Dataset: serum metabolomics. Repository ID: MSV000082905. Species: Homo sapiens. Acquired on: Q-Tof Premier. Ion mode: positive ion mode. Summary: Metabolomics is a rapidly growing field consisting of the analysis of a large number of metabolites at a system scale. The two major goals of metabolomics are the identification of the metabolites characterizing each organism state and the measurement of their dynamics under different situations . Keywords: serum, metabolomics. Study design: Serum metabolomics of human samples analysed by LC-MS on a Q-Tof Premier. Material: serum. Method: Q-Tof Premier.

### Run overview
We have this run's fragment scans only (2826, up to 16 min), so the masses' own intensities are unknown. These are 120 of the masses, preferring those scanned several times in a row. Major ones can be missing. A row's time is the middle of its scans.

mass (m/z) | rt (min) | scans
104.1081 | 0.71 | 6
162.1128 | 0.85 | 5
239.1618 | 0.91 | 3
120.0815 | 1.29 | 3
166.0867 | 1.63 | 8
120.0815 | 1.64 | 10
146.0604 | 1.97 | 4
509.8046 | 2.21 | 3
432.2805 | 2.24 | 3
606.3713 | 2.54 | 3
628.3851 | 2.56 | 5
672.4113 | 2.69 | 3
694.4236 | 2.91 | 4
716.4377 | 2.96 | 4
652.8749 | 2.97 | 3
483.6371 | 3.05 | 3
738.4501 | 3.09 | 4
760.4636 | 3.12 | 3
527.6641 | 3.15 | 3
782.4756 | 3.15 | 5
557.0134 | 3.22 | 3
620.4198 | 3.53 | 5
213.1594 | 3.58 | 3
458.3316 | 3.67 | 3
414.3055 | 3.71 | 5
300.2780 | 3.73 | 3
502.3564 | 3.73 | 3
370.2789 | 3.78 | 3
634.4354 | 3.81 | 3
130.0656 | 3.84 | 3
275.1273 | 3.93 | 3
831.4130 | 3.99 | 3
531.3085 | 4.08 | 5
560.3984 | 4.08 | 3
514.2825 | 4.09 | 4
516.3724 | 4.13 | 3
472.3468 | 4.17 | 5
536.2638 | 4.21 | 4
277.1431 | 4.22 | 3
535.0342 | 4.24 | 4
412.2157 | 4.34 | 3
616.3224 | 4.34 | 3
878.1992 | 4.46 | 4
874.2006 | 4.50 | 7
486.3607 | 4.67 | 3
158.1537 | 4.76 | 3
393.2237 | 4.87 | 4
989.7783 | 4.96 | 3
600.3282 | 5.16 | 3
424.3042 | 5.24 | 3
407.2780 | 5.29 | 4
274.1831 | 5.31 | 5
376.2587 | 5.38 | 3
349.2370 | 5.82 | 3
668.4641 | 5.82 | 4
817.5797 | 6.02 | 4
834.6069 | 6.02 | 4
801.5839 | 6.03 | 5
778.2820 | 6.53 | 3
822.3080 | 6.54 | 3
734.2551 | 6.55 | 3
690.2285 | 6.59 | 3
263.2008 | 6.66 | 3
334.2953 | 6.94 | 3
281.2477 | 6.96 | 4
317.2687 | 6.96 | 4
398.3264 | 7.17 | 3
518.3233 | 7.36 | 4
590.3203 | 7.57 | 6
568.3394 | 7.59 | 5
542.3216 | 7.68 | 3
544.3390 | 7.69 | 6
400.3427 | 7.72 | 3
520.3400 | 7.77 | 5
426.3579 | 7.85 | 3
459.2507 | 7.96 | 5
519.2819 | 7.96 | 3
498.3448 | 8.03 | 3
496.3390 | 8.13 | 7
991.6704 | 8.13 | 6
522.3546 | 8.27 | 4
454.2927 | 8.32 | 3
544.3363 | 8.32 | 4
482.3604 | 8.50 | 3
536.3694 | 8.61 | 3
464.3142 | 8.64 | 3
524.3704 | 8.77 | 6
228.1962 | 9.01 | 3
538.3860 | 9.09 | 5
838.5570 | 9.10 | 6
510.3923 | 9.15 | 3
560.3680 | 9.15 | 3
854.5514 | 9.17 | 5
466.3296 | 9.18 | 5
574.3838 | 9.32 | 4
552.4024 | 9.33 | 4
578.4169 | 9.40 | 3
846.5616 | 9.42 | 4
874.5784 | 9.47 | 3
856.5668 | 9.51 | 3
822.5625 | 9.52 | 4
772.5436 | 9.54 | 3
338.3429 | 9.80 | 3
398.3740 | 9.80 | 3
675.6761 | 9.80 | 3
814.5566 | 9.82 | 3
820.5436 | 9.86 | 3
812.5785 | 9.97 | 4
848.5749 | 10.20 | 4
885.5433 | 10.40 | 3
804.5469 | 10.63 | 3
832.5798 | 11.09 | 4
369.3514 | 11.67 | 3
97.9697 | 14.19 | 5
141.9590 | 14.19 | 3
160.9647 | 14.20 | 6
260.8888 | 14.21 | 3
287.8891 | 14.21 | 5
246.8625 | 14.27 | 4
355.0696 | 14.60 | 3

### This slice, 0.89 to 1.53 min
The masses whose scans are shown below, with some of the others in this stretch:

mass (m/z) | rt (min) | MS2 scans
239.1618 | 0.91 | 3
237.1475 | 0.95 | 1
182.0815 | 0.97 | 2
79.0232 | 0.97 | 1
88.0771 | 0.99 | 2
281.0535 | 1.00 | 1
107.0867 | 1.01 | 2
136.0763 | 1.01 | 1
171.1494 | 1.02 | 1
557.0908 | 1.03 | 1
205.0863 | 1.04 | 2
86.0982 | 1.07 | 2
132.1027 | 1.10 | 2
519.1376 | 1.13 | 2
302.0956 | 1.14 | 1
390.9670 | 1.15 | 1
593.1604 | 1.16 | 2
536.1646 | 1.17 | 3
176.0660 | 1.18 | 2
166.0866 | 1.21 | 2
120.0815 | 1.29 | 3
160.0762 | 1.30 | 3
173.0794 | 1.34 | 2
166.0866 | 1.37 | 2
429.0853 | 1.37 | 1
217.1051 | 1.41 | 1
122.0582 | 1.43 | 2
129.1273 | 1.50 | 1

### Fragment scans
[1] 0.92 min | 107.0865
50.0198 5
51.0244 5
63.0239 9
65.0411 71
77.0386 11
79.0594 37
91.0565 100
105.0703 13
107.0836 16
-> Neutral losses: C3H6 to 65.0411. Small ions: 105.0703 C8H9+, 63.0239 C5H3+. Formula: undetermined. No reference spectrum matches.

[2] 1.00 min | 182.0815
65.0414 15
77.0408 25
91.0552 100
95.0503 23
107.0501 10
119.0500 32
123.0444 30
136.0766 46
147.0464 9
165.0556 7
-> Level 2: Tyrosine | C9H11NO3 | [M+H]+ | NC(Cc1ccc(O)cc1)C(=O)O.
Fragment ions:
  91.0552 = C7H7+ benzyl/tropylium
  95.0503 = C6H7O+ loss of C3H5NO2
  107.0501 = C7H7O+ hydroxybenzyl
  119.0500 = C8H7O+ loss of CH5NO2
  123.0444 = C7H7O2+ loss of C2H5NO
  136.0766 = C8H10NO+ tyrosine immonium
  165.0556 = C9H9O3+ loss of NH3

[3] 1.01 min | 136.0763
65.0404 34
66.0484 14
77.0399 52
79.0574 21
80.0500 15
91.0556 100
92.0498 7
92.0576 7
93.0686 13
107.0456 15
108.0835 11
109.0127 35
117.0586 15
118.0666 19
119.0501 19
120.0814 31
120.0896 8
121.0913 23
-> Composition C8H10NO+; not identified further. Possibly formed in the source. Confidence 0.99.
Fragment ions:
  77.0399 = C6H5+ loss of C2H5NO
  80.0500 = C5H6N+ loss of C3H4O
  91.0556 = C7H7+ loss of CH3NO
  92.0498 = C6H6N+ loss of C2H4O
  118.0666 = C8H8N+ loss of H2O
  119.0501 = C8H7O+ loss of NH3

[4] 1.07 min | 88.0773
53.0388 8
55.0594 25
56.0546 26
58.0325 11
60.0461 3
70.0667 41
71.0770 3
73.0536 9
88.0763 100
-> Neutral losses: H2O to 70.0667. Small ions: 70.0667 C4H8N+. Formula: undetermined. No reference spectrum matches.

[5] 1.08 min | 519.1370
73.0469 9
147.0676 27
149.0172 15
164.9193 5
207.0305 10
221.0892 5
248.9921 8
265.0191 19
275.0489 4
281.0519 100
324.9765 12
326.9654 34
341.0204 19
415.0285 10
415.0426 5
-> Likely siloxane background ion. Confidence 0.95.

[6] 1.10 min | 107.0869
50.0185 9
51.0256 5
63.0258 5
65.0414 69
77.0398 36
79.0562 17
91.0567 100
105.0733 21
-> Neutral losses: C2H4 to 79.0562, C3H6 to 65.0414. Small ions: 77.0398 C6H5+. Formula: undetermined. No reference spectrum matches.

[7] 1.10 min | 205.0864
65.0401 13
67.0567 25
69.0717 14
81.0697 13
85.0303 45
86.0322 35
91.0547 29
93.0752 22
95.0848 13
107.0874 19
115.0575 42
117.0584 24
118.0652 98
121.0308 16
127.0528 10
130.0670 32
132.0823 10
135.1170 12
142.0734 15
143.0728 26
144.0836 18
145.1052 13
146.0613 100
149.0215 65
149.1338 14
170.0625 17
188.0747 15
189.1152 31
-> Small ions: 132.0823 C9H10N+, 91.0547 C7H7+, 65.0401 C5H5+. Formula: undetermined. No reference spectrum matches.

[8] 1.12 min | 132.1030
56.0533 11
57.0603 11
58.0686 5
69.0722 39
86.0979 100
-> Neutral losses: CH2O2 to 86.0979. Small ions: 86.0979 C5H12N+. Formula: undetermined. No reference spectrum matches.

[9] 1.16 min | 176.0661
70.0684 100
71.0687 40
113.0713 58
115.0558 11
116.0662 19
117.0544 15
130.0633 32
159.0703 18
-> Small ions: 117.0544 C5H9O3+, 115.0558 C9H7+, 113.0713 C5H9N2O+. Formula: undetermined. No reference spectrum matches.

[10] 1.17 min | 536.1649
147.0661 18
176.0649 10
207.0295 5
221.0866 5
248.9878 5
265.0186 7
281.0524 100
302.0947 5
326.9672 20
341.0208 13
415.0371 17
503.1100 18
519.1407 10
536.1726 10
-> Likely siloxane background ion. Confidence 0.95.

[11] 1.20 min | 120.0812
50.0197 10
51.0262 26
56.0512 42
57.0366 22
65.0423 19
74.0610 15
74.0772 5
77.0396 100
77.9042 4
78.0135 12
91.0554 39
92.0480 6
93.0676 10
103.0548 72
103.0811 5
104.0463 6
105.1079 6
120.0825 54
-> Composition C8H10N+; not identified further. This scan alone may not settle the call. Confidence 0.95.
Fragment ions:
  77.0396 = C6H5+ loss of C2H5N
  91.0554 = C7H7+ loss of CH3N
  103.0548 = C8H7+ loss of NH3
  120.0825 = C8H10N+ precursor

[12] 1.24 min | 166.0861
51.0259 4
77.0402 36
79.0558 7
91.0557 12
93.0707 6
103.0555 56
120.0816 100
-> Level 2: Phenylalanine | C9H11NO2 | [M+H]+ | NC(Cc1ccccc1)C(=O)O.
Fragment ions:
  77.0402 = C6H5+ phenyl
  79.0558 = C6H7+ loss of C3H5NO2
  91.0557 = C7H7+ benzyl/tropylium
  93.0707 = C7H9+ loss of C2H3NO2
  103.0555 = C8H7+ loss of CH5NO2
  120.0816 = C8H10N+ phenylalanine immonium

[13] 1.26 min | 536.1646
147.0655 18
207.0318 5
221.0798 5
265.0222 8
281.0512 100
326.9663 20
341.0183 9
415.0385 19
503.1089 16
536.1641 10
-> Likely siloxane background ion. Confidence 0.95.

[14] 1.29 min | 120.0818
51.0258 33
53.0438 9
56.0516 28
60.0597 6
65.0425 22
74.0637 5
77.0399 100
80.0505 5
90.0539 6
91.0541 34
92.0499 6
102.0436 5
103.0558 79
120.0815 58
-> Neutral losses: NH3 to 103.0558. Small ions: 103.0558 C8H7+, 92.0499 C6H6N+, 80.0505 C5H6N+, 77.0399 C6H5+. Formula: undetermined. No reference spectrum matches.

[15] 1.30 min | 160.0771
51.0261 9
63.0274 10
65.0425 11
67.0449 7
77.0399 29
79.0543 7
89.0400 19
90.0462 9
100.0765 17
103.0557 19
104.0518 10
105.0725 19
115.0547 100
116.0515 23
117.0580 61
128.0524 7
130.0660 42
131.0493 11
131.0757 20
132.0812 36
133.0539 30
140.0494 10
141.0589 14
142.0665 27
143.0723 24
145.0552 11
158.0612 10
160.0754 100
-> Neutral losses: H2O to 142.0665. Small ions: 142.0665 C10H8N+, 132.0812 C9H10N+, 130.0660 C9H8N+, 115.0547 C9H7+, 103.0557 C8H7+, 89.0400 C7H5+, 79.0543 C6H7+, 77.0399 C6H5+. Formula: undetermined. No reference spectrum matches.

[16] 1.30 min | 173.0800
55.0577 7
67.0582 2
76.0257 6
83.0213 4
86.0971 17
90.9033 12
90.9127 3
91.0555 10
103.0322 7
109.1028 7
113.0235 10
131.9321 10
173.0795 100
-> Formula: undetermined. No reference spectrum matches.

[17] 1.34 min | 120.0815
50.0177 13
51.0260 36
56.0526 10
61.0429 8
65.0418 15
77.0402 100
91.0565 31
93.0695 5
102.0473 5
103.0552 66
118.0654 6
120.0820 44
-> Composition C8H10N+; not identified further. This scan alone may not settle the call. Confidence 0.93.
Fragment ions:
  77.0402 = C6H5+ loss of C2H5N
  93.0695 = C7H9+ loss of HCN
  103.0552 = C8H7+ loss of NH3
  120.0820 = C8H10N+ precursor

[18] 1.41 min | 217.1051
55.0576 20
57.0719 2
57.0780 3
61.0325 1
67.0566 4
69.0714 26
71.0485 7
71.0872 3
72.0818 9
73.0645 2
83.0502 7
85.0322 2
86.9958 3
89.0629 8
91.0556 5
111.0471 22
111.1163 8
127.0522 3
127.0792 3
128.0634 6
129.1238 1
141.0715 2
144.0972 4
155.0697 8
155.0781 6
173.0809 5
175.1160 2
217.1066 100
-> Neutral losses: C6H10O4 to 71.0485. Small ions: 141.0715 C11H9+, 111.1163 C8H15+, 91.0556 C7H7+, 72.0818 C4H10N+, 71.0872 C5H11+. Formula: undetermined. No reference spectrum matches.

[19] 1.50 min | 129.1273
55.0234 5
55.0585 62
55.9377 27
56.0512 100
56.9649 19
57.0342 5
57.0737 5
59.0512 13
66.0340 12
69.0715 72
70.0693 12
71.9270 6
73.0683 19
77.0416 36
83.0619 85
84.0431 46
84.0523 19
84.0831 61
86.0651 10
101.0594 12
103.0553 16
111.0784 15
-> C8H17O+; most likely C8H16O as [M+H]+. No structure assigned. Much of the strong signal is not assigned to this ion.

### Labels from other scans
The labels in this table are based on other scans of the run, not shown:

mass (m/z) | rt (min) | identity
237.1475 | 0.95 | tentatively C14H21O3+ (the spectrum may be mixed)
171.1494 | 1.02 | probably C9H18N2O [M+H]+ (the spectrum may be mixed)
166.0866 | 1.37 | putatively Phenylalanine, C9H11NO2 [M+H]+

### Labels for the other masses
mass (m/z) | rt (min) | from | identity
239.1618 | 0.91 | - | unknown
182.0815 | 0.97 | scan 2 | putatively Tyrosine, C9H11NO3 [M+H]+
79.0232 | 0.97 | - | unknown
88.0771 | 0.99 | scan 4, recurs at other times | unknown (perhaps background, or a peak's tail)
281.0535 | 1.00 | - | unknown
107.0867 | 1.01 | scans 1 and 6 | unknown
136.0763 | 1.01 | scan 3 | C8H10NO+
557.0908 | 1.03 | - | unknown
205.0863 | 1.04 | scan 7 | unknown
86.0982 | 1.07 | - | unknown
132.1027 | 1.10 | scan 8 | unknown
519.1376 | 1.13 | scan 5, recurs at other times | probably a siloxane background ion (perhaps background, or a peak's tail)
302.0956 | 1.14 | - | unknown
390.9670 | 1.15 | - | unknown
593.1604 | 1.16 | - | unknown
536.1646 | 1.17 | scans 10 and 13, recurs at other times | probably a siloxane background ion (perhaps background, or a peak's tail)
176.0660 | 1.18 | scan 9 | unknown
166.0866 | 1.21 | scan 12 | putatively Phenylalanine, C9H11NO2 [M+H]+
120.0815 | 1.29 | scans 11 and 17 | probably C8H10N+
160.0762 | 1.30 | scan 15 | unknown
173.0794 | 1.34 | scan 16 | unknown
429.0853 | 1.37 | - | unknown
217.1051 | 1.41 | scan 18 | unknown
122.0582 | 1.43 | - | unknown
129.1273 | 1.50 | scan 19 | probably C8H16O [M+H]+ (the spectrum may be mixed)